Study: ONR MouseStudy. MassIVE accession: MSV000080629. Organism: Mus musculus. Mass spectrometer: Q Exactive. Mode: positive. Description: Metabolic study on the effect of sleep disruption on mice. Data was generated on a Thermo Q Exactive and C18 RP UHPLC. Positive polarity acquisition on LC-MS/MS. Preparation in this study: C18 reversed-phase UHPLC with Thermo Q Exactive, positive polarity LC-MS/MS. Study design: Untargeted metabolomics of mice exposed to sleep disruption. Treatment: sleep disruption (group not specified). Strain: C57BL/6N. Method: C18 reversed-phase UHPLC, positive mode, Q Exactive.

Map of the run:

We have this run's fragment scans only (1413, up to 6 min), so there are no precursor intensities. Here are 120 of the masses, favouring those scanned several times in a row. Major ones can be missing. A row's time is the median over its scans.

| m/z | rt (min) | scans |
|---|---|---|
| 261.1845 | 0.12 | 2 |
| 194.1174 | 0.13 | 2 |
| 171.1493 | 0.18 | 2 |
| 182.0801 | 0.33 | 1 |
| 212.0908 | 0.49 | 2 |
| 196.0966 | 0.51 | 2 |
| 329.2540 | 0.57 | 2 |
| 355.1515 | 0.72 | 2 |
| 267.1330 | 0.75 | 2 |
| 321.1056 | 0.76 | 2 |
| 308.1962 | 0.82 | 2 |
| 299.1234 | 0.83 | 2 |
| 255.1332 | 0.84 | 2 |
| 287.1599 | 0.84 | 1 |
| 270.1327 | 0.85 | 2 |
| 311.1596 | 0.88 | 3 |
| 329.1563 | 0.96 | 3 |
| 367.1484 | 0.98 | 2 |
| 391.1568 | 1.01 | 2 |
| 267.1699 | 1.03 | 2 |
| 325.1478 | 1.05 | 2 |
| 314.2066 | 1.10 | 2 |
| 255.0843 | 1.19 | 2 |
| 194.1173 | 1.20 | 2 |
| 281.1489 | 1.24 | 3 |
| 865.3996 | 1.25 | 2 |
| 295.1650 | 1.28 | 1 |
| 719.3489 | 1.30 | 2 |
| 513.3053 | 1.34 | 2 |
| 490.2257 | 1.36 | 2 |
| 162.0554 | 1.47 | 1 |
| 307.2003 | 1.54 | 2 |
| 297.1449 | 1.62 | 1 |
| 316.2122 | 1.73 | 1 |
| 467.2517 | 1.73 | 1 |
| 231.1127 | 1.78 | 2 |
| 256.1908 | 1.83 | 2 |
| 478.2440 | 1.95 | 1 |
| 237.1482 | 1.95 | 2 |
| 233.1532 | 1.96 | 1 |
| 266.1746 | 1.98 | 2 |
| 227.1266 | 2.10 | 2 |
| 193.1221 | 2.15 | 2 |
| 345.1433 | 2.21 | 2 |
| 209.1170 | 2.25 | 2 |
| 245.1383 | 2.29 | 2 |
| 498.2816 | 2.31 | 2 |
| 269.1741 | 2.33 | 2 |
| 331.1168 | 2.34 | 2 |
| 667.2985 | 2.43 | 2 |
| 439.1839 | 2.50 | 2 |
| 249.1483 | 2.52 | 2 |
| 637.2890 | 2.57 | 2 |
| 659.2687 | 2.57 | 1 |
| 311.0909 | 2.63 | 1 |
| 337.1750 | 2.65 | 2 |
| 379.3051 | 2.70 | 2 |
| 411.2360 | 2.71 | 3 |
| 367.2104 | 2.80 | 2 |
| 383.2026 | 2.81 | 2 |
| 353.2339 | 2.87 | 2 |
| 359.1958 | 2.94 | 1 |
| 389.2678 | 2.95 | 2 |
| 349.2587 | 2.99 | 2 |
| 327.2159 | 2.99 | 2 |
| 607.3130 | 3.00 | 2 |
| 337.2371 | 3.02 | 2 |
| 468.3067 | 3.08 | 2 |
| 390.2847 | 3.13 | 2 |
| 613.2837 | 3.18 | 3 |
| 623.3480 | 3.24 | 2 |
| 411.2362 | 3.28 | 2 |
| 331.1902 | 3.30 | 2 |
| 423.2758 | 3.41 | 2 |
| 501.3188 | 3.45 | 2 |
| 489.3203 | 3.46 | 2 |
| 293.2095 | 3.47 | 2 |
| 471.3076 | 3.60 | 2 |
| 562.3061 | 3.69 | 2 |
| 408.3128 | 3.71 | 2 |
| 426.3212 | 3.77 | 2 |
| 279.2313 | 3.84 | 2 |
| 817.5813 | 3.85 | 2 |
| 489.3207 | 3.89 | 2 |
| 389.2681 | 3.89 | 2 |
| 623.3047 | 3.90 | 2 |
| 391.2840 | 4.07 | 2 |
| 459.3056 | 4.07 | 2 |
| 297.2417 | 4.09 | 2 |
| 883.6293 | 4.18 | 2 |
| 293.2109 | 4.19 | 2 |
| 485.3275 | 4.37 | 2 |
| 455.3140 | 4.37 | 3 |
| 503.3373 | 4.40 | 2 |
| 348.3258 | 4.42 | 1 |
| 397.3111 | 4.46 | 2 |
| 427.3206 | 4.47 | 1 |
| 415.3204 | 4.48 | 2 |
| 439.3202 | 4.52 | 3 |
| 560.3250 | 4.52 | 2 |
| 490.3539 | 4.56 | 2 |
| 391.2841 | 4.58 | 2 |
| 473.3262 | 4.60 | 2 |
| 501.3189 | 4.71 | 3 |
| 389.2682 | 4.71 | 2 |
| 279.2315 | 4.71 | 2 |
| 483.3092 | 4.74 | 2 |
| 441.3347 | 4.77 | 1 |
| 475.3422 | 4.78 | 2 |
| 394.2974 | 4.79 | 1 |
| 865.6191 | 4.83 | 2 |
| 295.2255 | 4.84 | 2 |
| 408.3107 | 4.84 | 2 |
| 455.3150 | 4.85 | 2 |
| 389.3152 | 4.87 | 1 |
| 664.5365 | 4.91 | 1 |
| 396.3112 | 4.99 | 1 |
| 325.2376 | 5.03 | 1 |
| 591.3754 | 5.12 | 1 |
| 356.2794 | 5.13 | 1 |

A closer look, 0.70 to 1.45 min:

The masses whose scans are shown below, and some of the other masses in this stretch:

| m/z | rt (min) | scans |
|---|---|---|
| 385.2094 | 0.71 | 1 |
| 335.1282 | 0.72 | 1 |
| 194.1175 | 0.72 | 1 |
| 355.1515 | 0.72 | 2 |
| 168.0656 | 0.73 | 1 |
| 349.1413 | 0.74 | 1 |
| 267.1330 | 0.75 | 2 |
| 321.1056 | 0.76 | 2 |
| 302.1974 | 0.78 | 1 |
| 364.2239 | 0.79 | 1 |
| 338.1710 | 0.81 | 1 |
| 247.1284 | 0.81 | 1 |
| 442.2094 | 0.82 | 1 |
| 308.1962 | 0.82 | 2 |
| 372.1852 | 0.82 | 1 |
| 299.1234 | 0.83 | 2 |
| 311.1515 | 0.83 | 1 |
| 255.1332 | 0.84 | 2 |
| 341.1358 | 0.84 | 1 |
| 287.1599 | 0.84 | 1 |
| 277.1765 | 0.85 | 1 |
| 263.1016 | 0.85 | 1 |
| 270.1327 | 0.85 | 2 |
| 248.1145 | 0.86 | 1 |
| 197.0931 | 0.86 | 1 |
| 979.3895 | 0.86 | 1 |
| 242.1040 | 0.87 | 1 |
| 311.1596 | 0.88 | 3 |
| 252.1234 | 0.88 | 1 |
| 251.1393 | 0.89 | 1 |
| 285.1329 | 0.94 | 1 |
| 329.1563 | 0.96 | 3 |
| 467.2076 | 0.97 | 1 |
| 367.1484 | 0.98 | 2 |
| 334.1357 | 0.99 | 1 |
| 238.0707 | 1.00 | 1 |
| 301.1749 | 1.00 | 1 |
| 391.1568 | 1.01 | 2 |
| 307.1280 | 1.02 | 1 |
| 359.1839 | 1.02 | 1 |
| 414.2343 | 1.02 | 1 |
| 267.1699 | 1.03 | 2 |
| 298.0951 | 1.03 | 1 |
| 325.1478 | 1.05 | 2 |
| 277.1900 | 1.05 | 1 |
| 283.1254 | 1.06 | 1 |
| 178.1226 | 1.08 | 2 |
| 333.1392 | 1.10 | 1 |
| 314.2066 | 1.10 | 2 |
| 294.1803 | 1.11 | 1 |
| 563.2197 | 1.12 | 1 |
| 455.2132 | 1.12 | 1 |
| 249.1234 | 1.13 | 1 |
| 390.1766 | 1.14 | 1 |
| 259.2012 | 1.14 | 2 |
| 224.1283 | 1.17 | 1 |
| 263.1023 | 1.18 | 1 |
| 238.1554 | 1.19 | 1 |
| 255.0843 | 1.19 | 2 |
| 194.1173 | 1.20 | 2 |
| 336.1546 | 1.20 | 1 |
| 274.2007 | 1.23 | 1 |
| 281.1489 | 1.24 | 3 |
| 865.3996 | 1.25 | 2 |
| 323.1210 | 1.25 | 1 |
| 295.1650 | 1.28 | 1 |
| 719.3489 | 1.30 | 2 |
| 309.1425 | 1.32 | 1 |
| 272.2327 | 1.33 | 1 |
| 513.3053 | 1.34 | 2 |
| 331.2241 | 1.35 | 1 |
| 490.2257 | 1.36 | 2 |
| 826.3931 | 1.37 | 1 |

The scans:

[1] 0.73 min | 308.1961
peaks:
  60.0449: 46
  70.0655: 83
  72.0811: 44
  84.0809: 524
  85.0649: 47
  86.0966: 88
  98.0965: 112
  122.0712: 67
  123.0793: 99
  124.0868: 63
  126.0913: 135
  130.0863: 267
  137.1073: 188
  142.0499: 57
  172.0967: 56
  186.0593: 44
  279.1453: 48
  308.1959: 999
Ion formula probably C16H26N3O3+. Estimated probability 0.54.
Peak formulas, by exact mass: 60.0449 = C2H6NO+; 70.0655 = C4H8N+; 72.0811 = C4H10N+; 84.0809 = C5H10N+; 85.0649 = C5H9O+; 86.0966 = C5H12N+; 98.0965 = C6H12N+; 122.0712 = C6H8N3+; 123.0793 = C6H9N3+•; 124.0868 = C6H10N3+; 126.0913 = C7H12NO+; 130.0863 = C6H12NO2+; 137.1073 = C8H13N2+; 142.0499 = C6H8NO3+; 172.0967 = C8H14NO3+; 308.1959 = C16H26N3O3+ (precursor)

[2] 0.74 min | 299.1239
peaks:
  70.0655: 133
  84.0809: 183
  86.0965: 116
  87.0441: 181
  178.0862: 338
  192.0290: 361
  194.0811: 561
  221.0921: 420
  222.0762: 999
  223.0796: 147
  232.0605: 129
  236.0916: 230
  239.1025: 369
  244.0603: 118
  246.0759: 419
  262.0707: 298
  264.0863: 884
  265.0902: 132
Ion formula C13H19N2O6+; adduct and structure open. Estimated probability 0.94.
Peak formulas, by exact mass: 70.0655 = C4H8N+; 84.0809 = C5H10N+; 86.0965 = C5H12N+; 87.0441 = C4H7O2+; 178.0862 = C10H12NO2+; 194.0811 = C10H12NO3+; 221.0921 = C11H13N2O3+ (C2H6O3 lost); 222.0762 = C11H12NO4+ (C2H7NO2 lost); 232.0605 = C12H10NO4+; 236.0916 = C12H14NO4+ (CH5NO2 lost); 239.1025 = C11H15N2O4+ (C2H4O2 lost); 246.0759 = C13H12NO4+ (2 H2O + NH3 lost); 264.0863 = C13H14NO5+ (H2O + NH3 lost)

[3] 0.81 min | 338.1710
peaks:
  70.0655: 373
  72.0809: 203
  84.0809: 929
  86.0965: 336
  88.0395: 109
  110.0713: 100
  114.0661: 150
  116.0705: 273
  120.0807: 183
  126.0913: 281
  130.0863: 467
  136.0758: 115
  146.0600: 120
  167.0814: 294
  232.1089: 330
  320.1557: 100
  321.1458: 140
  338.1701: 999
Ion formula probably C16H24N3O5+. Estimated probability 0.83.
Peak formulas, by exact mass: 70.0655 = C4H8N+; 72.0809 = C4H10N+; 84.0809 = C5H10N+; 86.0965 = C5H12N+; 88.0395 = C3H6NO2+; 110.0713 = C5H8N3+; 114.0661 = C4H8N3O+; 116.0705 = C5H10NO2+; 120.0807 = C8H10N+; 126.0913 = C7H12NO+; 130.0863 = C6H12NO2+; 136.0758 = C8H10NO+; 146.0600 = C9H8NO+; 167.0814 = C8H11N2O2+; 232.1089 = C12H14N3O2+; 321.1458 = C16H21N2O5+ (NH3 lost); 338.1701 = C16H24N3O5+ (precursor)

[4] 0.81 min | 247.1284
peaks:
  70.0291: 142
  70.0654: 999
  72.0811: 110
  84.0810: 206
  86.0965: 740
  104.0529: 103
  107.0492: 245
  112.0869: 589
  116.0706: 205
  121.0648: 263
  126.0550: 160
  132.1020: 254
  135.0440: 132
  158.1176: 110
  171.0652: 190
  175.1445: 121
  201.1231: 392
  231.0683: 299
C10H19N2O5+; most likely C10H18N2O5 as [M+H]+. No structure assigned. Estimated probability 0.98. Likely class: Carboxylic acids and derivatives.
Peak formulas, by exact mass: 70.0291 = C3H4NO+; 70.0654 = C4H8N+; 72.0811 = C4H10N+; 84.0810 = C5H10N+; 86.0965 = C5H12N+; 107.0492 = C7H7O+; 116.0706 = C5H10NO2+; 121.0648 = C8H9O+; 126.0550 = C6H8NO2+; 132.1020 = C6H14NO2+; 135.0440 = C8H7O2+; 158.1176 = C8H16NO2+ (C2H3NO3 lost); 171.0652 = C8H11O4+ (C2H8N2O lost); 175.1445 = C8H19N2O2+ (C2O3 lost); 201.1231 = C9H17N2O3+ (CH2O2 lost)
Possible structures for C10H18N2O5 [M+H]+ (probability): 0.10 Asp-Ile, CCC(C)C(NC(=O)C(N)CC(=O)O)C(=O)O; 0.06 aspartylleucine, CC(C)CC(NC(=O)C(N)CC(=O)O)C(=O)O; 0.84 something else

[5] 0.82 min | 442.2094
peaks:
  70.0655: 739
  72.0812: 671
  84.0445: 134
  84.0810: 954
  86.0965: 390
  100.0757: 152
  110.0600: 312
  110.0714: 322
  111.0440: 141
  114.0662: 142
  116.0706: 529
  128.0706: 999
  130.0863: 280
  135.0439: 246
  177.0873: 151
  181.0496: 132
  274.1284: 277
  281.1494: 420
Low-mass fragments fit 130.0863 C6H12NO2+, 128.0706 C6H10NO2+, 116.0706 C5H10NO2+, 114.0662 C4H8N3O+, 110.0600 C6H8NO+, 100.0757 C5H10NO+, 86.0965 C5H12N+, 84.0810 C5H10N+, 84.0445 C4H6NO+, 72.0812 C4H10N+, 70.0655 C4H8N+.

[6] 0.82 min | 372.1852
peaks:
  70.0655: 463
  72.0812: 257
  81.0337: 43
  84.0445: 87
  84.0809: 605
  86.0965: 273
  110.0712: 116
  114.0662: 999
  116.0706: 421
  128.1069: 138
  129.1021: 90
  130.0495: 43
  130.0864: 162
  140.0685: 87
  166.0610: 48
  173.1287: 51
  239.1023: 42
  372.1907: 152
C15H26N5O6+; most likely C15H25N5O6 as [M+H]+. No structure assigned. Estimated probability 0.74.
Peak formulas, by exact mass: 70.0655 = C4H8N+; 72.0812 = C4H10N+; 81.0337 = C5H5O+; 84.0445 = C4H6NO+; 84.0809 = C5H10N+; 86.0965 = C5H12N+; 110.0712 = C5H8N3+; 114.0662 = C4H8N3O+; 116.0706 = C5H10NO2+; 128.1069 = C7H14NO+; 129.1021 = C6H13N2O+; 130.0495 = C5H8NO3+; 130.0864 = C6H12NO2+; 166.0610 = C7H8N3O2+; 173.1287 = C8H17N2O2+; 239.1023 = C11H15N2O4+; 372.1907 = C15H26N5O6+ (precursor)

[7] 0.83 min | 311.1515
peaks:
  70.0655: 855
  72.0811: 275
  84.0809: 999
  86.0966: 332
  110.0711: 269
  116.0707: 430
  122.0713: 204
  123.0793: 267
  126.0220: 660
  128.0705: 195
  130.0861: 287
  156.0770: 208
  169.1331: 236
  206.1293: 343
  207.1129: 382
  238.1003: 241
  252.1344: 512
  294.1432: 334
Low-mass fragments fit 122.0713 C6H8N3+, 116.0707 C5H10NO2+, 110.0711 C5H8N3+, 86.0966 C5H12N+, 84.0809 C5H10N+, 72.0811 C4H10N+, 70.0655 C4H8N+.

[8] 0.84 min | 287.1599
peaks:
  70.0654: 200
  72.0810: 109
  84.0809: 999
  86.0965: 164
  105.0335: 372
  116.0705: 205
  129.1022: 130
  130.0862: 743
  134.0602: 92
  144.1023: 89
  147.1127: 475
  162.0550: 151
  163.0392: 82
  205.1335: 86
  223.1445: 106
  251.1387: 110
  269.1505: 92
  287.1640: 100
C13H23N2O5+; most likely C13H22N2O5 as [M+H]+. No structure assigned. Estimated probability 0.74. Likely class: Carboxylic acids and derivatives.
Peak formulas, by exact mass: 70.0654 = C4H8N+; 72.0810 = C4H10N+; 84.0809 = C5H10N+; 86.0965 = C5H12N+; 105.0335 = C7H5O+; 116.0705 = C5H10NO2+; 129.1022 = C6H13N2O+; 130.0862 = C6H12NO2+; 134.0602 = C8H8NO+; 144.1023 = C7H14NO2+; 147.1127 = C6H15N2O2+; 205.1335 = C12H17N2O+; 223.1445 = C12H19N2O2+ (CH2O2 + H2O lost); 251.1387 = C13H19N2O3+ (2 H2O lost); 269.1505 = C13H21N2O4+ (H2O lost)

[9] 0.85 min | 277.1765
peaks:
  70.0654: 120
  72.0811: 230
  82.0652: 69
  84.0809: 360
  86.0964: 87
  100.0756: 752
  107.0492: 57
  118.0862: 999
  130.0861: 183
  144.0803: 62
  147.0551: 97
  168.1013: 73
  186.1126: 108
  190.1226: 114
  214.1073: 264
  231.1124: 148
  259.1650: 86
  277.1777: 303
C12H25N2O5+; most likely C12H24N2O5 as [M+H]+. No structure assigned. Estimated probability 0.97. Likely class: Carboxylic acids and derivatives.
Peak formulas, by exact mass: 70.0654 = C4H8N+; 72.0811 = C4H10N+; 82.0652 = C5H8N+; 84.0809 = C5H10N+; 86.0964 = C5H12N+; 100.0756 = C5H10NO+; 107.0492 = C7H7O+; 118.0862 = C5H12NO2+; 130.0861 = C6H12NO2+; 144.0803 = C10H10N+; 147.0551 = C8H7N2O+; 168.1013 = C9H14NO2+; 186.1126 = C9H16NO3+ (C3H9NO2 lost); 214.1073 = C10H16NO4+; 259.1650 = C12H23N2O4+ (H2O lost); 277.1777 = C12H25N2O5+ (precursor)

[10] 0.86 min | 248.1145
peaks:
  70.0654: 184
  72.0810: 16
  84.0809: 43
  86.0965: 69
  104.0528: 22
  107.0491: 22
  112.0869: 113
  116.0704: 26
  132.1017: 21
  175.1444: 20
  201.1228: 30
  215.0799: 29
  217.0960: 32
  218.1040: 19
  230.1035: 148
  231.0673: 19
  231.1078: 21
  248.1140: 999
Formula only (level 4): C11H13N5O2, [M+H]+.
Peak formulas, by exact mass: 70.0654 = C4H8N+; 72.0810 = C4H10N+; 84.0809 = C5H10N+; 107.0491 = C7H7O+; 112.0869 = C5H10N3+; 116.0704 = C5H10NO2+; 215.0799 = C10H9N5O+•; 217.0960 = C10H11N5O+•; 218.1040 = C10H12N5O+ (CH2O lost); 230.1035 = C11H12N5O+ (H2O lost); 248.1140 = C11H14N5O2+ (precursor)

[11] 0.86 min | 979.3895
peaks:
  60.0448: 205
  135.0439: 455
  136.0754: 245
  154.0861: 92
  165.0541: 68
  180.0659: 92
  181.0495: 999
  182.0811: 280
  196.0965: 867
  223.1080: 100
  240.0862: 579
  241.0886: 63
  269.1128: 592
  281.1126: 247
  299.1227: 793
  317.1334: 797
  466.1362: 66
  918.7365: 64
Low-mass fragments fit 60.0448 C2H6NO+.

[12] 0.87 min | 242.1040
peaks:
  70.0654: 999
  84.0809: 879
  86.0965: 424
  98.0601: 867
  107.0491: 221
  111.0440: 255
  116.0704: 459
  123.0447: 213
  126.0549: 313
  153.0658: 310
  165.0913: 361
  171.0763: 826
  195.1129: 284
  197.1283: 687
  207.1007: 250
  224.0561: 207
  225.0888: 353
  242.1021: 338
Low-mass fragments fit 126.0549 C6H8NO2+, 123.0447 C7H7O2+, 116.0704 C5H10NO2+, 111.0440 C6H7O2+, 98.0601 C5H8NO+, 86.0965 C5H12N+, 84.0809 C5H10N+, 70.0654 C4H8N+.

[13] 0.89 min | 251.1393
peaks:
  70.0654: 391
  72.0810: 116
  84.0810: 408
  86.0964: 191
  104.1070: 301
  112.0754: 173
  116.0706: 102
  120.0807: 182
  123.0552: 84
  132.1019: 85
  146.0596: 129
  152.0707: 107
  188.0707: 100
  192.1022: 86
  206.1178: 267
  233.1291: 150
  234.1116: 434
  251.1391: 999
Ion formula probably C13H19N2O3+. This ion alone may not settle the call. Estimated probability 0.65.
Peak formulas, by exact mass: 70.0654 = C4H8N+; 72.0810 = C4H10N+; 84.0810 = C5H10N+; 86.0964 = C5H12N+; 104.1070 = C5H14NO+; 112.0754 = C6H10NO+; 116.0706 = C5H10NO2+; 120.0807 = C8H10N+; 123.0552 = C6H7N2O+; 132.1019 = C6H14NO2+; 146.0596 = C9H8NO+; 152.0707 = C8H10NO2+ (C5H9NO lost); 188.0707 = C11H10NO2+; 192.1022 = C11H14NO2+ (C2H5NO lost); 206.1178 = C12H16NO2+ (CH3NO lost); 233.1291 = C13H17N2O2+ (H2O lost); 234.1116 = C13H16NO3+ (NH3 lost); 251.1391 = C13H19N2O3+ (precursor)

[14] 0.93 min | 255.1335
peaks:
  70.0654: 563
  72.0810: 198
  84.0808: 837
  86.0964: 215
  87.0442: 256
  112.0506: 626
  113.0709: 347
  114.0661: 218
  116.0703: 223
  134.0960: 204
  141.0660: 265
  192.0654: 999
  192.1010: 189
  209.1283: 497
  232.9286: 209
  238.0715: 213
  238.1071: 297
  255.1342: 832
Ion formula C12H19N2O4+; adduct and structure open. Estimated probability 0.96.
Peak formulas, by exact mass: 70.0654 = C4H8N+; 72.0810 = C4H10N+; 84.0808 = C5H10N+; 86.0964 = C5H12N+; 87.0442 = C4H7O2+; 113.0709 = C5H9N2O+; 116.0703 = C5H10NO2+; 134.0960 = C9H12N+; 141.0660 = C6H9N2O2+; 192.0654 = C10H10NO3+; 192.1010 = C11H14NO2+ (CH5NO2 lost); 209.1283 = C11H17N2O2+ (CH2O2 lost); 238.1071 = C12H16NO4+ (NH3 lost); 255.1342 = C12H19N2O4+ (precursor)

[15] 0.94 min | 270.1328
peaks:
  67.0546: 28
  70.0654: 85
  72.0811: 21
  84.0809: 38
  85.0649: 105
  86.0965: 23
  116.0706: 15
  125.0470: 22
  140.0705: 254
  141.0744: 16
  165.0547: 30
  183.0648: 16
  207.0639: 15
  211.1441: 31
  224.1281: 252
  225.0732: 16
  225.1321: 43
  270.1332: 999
C13H20NO5+; most likely C13H19NO5 as [M+H]+. No structure assigned. Estimated probability 0.88.
Peak formulas, by exact mass: 67.0546 = C5H7+; 70.0654 = C4H8N+; 72.0811 = C4H10N+; 84.0809 = C5H10N+; 85.0649 = C5H9O+; 86.0965 = C5H12N+; 116.0706 = C5H10NO2+; 140.0705 = C7H10NO2+; 165.0547 = C9H9O3+; 183.0648 = C9H11O4+ (C4H9NO lost); 224.1281 = C12H18NO3+ (CH2O2 lost); 270.1332 = C13H20NO5+ (precursor)

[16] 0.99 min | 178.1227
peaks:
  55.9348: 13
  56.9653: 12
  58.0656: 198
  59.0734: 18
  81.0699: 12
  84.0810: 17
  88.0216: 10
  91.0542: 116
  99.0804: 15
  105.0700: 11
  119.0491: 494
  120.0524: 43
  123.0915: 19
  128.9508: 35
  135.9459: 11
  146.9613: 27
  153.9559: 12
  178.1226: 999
Ion formula C11H16NO+; adduct and structure open. Estimated probability 1.00.
Peak formulas, by exact mass: 58.0656 = C3H8N+; 91.0542 = C7H7+ (C4H9NO lost); 119.0491 = C8H7O+ (C3H9N lost); 178.1226 = C11H16NO+ (precursor)
Possible structures for C11H16NO [M]+ (probability): 0.18 (3-formylphenyl)methyl-trimethylazanium, C[N+](C)(C)Cc1cccc(C=O)c1; 0.18 (2-formylphenyl)methyl-trimethylazanium, C[N+](C)(C)Cc1ccccc1C=O; 0.16 trimethyl(phenacyl)azanium, C[N+](C)(C)CC(=O)c1ccccc1; 0.04 (4-formylphenyl)methyl-trimethylazanium, C[N+](C)(C)Cc1ccc(C=O)cc1; 0.44 something else

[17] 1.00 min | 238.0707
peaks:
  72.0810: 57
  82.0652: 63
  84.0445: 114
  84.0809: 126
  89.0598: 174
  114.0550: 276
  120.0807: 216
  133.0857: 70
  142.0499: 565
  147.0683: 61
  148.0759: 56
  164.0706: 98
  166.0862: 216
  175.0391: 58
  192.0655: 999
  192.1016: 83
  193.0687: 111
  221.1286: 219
Ion formula C11H12NO5+; adduct and structure open. Estimated probability 1.00.
Peak formulas, by exact mass: 82.0652 = C5H8N+; 84.0445 = C4H6NO+; 114.0550 = C5H8NO2+; 120.0807 = C8H10N+; 142.0499 = C6H8NO3+ (C5H4O2 lost); 148.0759 = C9H10NO+ (C2H2O4 lost); 164.0706 = C9H10NO2+ (C2H2O3 lost); 166.0862 = C9H12NO2+ (C2O3 lost); 175.0391 = C10H7O3+ (CH5NO2 lost); 192.0655 = C10H10NO3+ (CH2O2 lost)

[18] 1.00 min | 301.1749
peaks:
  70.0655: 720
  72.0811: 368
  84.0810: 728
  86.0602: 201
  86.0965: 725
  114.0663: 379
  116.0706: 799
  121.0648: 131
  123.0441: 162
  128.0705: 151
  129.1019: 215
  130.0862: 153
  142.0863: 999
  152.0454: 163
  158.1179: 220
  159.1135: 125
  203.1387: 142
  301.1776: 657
C14H25N2O5+; most likely C14H24N2O5 as [M+H]+. No structure assigned. Estimated probability 0.91. Likely class: Carboxylic acids and derivatives.
Peak formulas, by exact mass: 70.0655 = C4H8N+; 72.0811 = C4H10N+; 84.0810 = C5H10N+; 86.0602 = C4H8NO+; 86.0965 = C5H12N+; 116.0706 = C5H10NO2+; 121.0648 = C8H9O+; 123.0441 = C7H7O2+; 128.0705 = C6H10NO2+; 129.1019 = C6H13N2O+; 130.0862 = C6H12NO2+; 142.0863 = C7H12NO2+; 158.1179 = C8H16NO2+; 159.1135 = C7H15N2O2+; 203.1387 = C9H19N2O3+ (C5H6O2 lost); 301.1776 = C14H25N2O5+ (precursor)

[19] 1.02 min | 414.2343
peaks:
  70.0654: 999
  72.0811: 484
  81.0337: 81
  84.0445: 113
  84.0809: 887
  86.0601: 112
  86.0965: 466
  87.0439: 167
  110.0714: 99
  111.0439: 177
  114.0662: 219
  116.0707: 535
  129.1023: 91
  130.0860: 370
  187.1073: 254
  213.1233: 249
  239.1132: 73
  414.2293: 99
C18H32N5O6+; most likely C18H31N5O6 as [M+H]+. No structure assigned. This scan alone may not settle the call. Estimated probability 0.86.
Peak formulas, by exact mass: 70.0654 = C4H8N+; 72.0811 = C4H10N+; 81.0337 = C5H5O+; 84.0445 = C4H6NO+; 84.0809 = C5H10N+; 86.0601 = C4H8NO+; 86.0965 = C5H12N+; 87.0439 = C4H7O2+; 110.0714 = C5H8N3+; 111.0439 = C6H7O2+; 114.0662 = C4H8N3O+; 116.0707 = C5H10NO2+; 129.1023 = C6H13N2O+; 130.0860 = C6H12NO2+; 187.1073 = C8H15N2O3+; 213.1233 = C10H17N2O3+; 239.1132 = C10H15N4O3+

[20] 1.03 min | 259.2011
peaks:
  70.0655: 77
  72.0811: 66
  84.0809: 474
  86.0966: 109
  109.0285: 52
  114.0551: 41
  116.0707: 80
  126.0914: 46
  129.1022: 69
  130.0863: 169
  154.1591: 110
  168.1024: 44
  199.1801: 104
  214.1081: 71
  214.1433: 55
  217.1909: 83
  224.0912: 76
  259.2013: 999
Likely 2-acetamido-6-(pentylamino)hexanoic acid, CCCCCNCCCCC(NC(C)=O)C(=O)O (C13H26N2O3, [M+H]+). Estimated probability 0.71. Likely class: Carboxylic acids and derivatives.
Peak formulas, by exact mass: 70.0655 = C4H8N+; 72.0811 = C4H10N+; 84.0809 = C5H10N+; 86.0966 = C5H12N+ (piece *NCCCCC); 109.0285 = C6H5O2+; 114.0551 = C5H8NO2+; 116.0707 = C5H10NO2+; 126.0914 = C7H12NO+; 129.1022 = C6H13N2O+; 130.0863 = C6H12NO2+; 154.1591 = C10H20N+; 199.1801 = C11H23N2O+ (C2H4O2 lost); 214.1433 = C11H20NO3+ (C2H7N lost); 217.1909 = C11H25N2O2+ (C2H2O lost); 259.2013 = C13H27N2O3+ (precursor)
Possible structures for C13H26N2O3 [M+H]+ (probability): 0.71 2-acetamido-6-(pentylamino)hexanoic acid, CCCCCNCCCCC(NC(C)=O)C(=O)O; 0.29 something else

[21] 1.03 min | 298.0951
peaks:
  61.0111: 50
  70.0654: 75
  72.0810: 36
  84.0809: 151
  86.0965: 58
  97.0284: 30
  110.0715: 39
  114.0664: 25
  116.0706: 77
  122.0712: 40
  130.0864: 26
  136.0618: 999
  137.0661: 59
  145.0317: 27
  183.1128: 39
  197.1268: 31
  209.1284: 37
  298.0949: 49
[M+H]+ of C11H15N5O3S. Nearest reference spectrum 5'-methylthioadenosine, CSCC1OC(n2cnc3c(N)ncnc32)C(O)C1O; the fit is partial, so an isomer is as likely. Belongs to Nucleosides, nucleotides, and analogues > 5-deoxyribonucleosides.
Peak formulas, by exact mass: 61.0111 = C2H5S+; 97.0284 = C5H5O2+; 136.0618 = C5H6N5+; 145.0317 = C6H9O2S+; 298.0949 = C11H16N5O3S+ (precursor)

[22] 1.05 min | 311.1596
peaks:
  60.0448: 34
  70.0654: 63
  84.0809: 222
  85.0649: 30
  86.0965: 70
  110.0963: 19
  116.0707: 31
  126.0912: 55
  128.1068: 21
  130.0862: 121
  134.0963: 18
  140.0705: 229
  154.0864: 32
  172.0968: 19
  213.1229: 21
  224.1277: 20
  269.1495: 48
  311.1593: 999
C15H23N2O5+; most likely C15H22N2O5 as [M+H]+. No structure assigned. Estimated probability 0.97. Likely class: Carboxylic acids and derivatives.
Peak formulas, by exact mass: 60.0448 = C2H6NO+; 70.0654 = C4H8N+; 84.0809 = C5H10N+; 85.0649 = C5H9O+; 86.0965 = C5H12N+; 110.0963 = C7H12N+; 116.0707 = C5H10NO2+; 126.0912 = C7H12NO+; 128.1068 = C7H14NO+; 130.0862 = C6H12NO2+; 134.0963 = C9H12N+; 140.0705 = C7H10NO2+; 154.0864 = C8H12NO2+; 172.0968 = C8H14NO3+; 213.1229 = C10H17N2O3+ (C5H6O2 lost); 224.1277 = C12H18NO3+ (C3H5NO2 lost); 269.1495 = C13H21N2O4+ (C2H2O lost); 311.1593 = C15H23N2O5+ (precursor)
Possible structures for C15H22N2O5 [M+H]+ (probability): 0.07 COc1cn(CCCCC(NC(C)=O)C(=O)O)c(C)cc1=O (in silico); 0.03 CCc1c(O)c(=O)ccn1CCCCC(NC(C)=O)C(=O)O (in silico); 0.90 something else

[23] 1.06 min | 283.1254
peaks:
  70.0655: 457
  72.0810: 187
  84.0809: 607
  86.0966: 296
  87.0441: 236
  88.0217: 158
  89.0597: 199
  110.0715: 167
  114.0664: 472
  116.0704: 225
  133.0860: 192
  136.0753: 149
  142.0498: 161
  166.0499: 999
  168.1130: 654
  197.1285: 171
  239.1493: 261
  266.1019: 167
Ion formula C11H20N2NaO5+; adduct and structure open. This ion alone may not settle the call. Estimated probability 0.91.
Peak formulas, by exact mass: 70.0655 = C4H8N+; 72.0810 = C4H10N+; 84.0809 = C5H10N+; 86.0966 = C5H12N+; 87.0441 = C4H7O2+; 89.0597 = C4H9O2+; 116.0704 = C5H10NO2+; 136.0753 = C8H10NO+; 142.0498 = C6H8NO3+; 166.0499 = C8H8NO3+; 197.1285 = C10H17N2O2+ (CH3NaO3 lost)

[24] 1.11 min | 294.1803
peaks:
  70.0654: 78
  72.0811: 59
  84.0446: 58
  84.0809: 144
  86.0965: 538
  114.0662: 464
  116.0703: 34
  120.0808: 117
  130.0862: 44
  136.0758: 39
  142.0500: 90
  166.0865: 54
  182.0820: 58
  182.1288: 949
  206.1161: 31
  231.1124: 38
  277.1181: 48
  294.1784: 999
Ranked ion formulas (unconfirmed): C15H24N3O3+ 0.53. If C15H24N3O3+: assigned product ions: 231.1124 C13H15N2O2+, 182.1288 C9H16N3O+, 182.0820 C9H12NO3+, 166.0865 C9H12NO2+, 142.0500 C6H8NO3+, 136.0758 C8H10NO+, 130.0862 C6H12NO2+, 120.0808 C8H10N+, 114.0662 C4H8N3O+, 86.0965 C5H12N+, 84.0809 C5H10N+, 84.0446 C4H6NO+, 72.0811 C4H10N+, 70.0654 C4H8N+.

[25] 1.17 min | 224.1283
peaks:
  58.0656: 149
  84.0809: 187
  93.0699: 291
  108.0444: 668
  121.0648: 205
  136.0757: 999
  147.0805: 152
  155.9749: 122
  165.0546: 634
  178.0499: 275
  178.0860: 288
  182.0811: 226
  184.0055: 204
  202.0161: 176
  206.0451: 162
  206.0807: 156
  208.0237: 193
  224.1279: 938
Ion formula C12H18NO3+; adduct and structure open. Estimated probability 1.00.
Peak formulas, by exact mass: 58.0656 = C3H8N+; 84.0809 = C5H10N+; 93.0699 = C7H9+; 108.0444 = C6H6NO+; 121.0648 = C8H9O+; 136.0757 = C8H10NO+ (C4H8O2 lost); 147.0805 = C10H11O+ (C2H7NO2 lost); 165.0546 = C9H9O3+ (C3H9N lost); 178.0860 = C10H12NO2+ (C2H6O lost); 182.0811 = C9H12NO3+ (C3H6 lost); 224.1279 = C12H18NO3+ (precursor)

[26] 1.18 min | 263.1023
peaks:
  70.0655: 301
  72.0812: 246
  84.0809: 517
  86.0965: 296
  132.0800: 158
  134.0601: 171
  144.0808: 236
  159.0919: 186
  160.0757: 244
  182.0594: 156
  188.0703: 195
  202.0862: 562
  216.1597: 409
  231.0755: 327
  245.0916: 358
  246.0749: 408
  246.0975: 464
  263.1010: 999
C13H15N2O4+; most likely C13H14N2O4 as [M+H]+. No structure assigned. Estimated probability 0.92.
Peak formulas, by exact mass: 70.0655 = C4H8N+; 72.0812 = C4H10N+; 84.0809 = C5H10N+; 132.0800 = C9H10N+; 134.0601 = C8H8NO+; 144.0808 = C10H10N+; 159.0919 = C10H11N2+; 160.0757 = C10H10NO+; 182.0594 = C12H8NO+; 188.0703 = C11H10NO2+ (C2H5NO2 lost); 202.0862 = C12H12NO2+ (CH3NO2 lost); 231.0755 = C12H11N2O3+ (CH4O lost); 245.0916 = C13H13N2O3+ (H2O lost); 246.0749 = C13H12NO4+ (NH3 lost); 263.1010 = C13H15N2O4+ (precursor)

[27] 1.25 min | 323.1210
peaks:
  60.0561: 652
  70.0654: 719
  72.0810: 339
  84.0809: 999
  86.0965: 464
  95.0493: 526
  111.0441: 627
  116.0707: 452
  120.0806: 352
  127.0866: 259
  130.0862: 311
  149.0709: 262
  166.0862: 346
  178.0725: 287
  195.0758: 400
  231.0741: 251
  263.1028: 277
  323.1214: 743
Ion formula probably C13H20N2NaO6+. This ion alone may not settle the call. Estimated probability 0.83.
Peak formulas, by exact mass: 70.0654 = C4H8N+; 72.0810 = C4H10N+; 84.0809 = C5H10N+; 86.0965 = C5H12N+; 95.0493 = C6H7O+; 111.0441 = C6H7O2+; 116.0707 = C5H10NO2+; 120.0806 = C8H10N+; 127.0866 = C6H11N2O+; 130.0862 = C6H12NO2+; 149.0709 = C8H9N2O+; 166.0862 = C9H12NO2+; 195.0758 = C9H11N2O3+; 231.0741 = C10H12N2NaO3+ (C3H8O3 lost); 263.1028 = C13H15N2O4+; 323.1214 = C13H20N2NaO6+ (precursor)

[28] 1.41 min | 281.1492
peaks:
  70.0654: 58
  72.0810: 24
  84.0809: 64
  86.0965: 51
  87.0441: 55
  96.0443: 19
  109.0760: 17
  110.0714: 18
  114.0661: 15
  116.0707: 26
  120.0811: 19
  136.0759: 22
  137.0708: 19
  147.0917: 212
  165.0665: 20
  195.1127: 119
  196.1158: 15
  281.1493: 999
Ion formula probably C14H21N2O4+. Estimated probability 0.82.
Peak formulas, by exact mass: 70.0654 = C4H8N+; 72.0810 = C4H10N+; 84.0809 = C5H10N+; 86.0965 = C5H12N+; 87.0441 = C4H7O2+; 96.0443 = C5H6NO+; 109.0760 = C6H9N2+; 116.0707 = C5H10NO2+; 120.0811 = C8H10N+; 136.0759 = C8H10NO+; 137.0708 = C7H9N2O+; 147.0917 = C9H11N2+; 165.0665 = C8H9N2O2+; 195.1127 = C10H15N2O2+ (C4H6O2 lost); 281.1493 = C14H21N2O4+ (precursor)

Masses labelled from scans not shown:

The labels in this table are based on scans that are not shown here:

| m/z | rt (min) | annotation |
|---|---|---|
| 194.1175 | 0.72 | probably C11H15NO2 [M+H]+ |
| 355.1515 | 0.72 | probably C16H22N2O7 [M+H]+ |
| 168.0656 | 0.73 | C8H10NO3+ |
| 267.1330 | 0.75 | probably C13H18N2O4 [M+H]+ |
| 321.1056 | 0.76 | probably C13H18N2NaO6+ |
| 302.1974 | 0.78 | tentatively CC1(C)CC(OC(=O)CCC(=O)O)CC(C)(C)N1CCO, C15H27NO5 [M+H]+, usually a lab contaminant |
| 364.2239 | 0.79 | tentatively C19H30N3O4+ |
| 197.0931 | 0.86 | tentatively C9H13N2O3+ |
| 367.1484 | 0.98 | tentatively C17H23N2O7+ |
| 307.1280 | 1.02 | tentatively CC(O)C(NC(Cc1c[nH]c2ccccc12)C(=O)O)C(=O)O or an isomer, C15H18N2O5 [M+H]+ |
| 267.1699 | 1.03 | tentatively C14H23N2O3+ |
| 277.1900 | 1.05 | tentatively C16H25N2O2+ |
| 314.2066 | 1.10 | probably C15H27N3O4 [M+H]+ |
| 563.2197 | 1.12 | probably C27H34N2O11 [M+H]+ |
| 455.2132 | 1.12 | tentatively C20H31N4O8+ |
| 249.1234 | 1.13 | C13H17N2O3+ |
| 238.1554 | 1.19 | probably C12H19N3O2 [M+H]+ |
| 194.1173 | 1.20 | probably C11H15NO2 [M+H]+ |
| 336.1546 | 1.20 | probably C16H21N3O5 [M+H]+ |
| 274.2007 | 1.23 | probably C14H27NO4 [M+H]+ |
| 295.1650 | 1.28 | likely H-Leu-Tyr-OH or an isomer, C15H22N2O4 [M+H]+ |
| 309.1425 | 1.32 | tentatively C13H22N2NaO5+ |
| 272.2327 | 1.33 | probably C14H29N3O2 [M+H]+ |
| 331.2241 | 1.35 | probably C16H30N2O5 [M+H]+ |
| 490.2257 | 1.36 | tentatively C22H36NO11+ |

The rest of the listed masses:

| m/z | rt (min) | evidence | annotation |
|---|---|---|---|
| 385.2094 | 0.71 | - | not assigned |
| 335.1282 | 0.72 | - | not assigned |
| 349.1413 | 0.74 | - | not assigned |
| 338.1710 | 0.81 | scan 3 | tentatively C16H24N3O5+ |
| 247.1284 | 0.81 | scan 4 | probably C10H18N2O5 [M+H]+ |
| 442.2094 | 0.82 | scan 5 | not assigned |
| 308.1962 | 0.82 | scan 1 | tentatively C16H26N3O3+ |
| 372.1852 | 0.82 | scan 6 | probably C15H25N5O6 [M+H]+ |
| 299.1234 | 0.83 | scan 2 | C13H19N2O6+ |
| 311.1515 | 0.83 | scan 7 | not assigned |
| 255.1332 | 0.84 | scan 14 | C12H19N2O4+ |
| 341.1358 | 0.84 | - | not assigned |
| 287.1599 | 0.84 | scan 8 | probably C13H22N2O5 [M+H]+ |
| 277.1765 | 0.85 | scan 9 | probably C12H24N2O5 [M+H]+ |
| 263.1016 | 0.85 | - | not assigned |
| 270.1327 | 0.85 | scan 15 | probably C13H19NO5 [M+H]+ |
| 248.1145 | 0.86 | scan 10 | probably C11H13N5O2 [M+H]+ |
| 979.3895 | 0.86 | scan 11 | not assigned |
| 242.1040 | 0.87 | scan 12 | not assigned |
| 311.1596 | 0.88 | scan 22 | probably C15H22N2O5 [M+H]+ |
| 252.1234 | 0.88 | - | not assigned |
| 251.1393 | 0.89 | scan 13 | tentatively C13H19N2O3+ |
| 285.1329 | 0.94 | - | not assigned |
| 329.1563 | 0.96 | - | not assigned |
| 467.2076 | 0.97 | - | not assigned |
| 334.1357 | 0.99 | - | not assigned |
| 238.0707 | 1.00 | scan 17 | C11H12NO5+ |
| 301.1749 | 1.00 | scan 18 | probably C14H24N2O5 [M+H]+ |
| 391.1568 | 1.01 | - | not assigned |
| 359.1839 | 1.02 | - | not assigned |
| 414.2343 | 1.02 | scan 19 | probably C18H31N5O6 [M+H]+ |
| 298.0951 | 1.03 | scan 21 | tentatively 5'-methylthioadenosine or an isomer, C11H15N5O3S [M+H]+ |
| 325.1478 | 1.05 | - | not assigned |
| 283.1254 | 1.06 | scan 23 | probably C11H20N2NaO5+ |
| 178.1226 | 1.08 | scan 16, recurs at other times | C11H16NO+ (perhaps background, or a peak's tail) |
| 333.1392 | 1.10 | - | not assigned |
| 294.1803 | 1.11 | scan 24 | not assigned |
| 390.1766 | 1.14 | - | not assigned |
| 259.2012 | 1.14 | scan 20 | likely 2-acetamido-6-(pentylamino)hexanoic acid, C13H26N2O3 [M+H]+ |
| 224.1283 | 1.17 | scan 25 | C12H18NO3+ |
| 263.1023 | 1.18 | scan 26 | probably C13H14N2O4 [M+H]+ |
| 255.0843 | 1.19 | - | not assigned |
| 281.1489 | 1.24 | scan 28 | tentatively C14H21N2O4+ |
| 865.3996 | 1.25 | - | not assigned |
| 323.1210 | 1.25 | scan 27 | tentatively C13H20N2NaO6+ |
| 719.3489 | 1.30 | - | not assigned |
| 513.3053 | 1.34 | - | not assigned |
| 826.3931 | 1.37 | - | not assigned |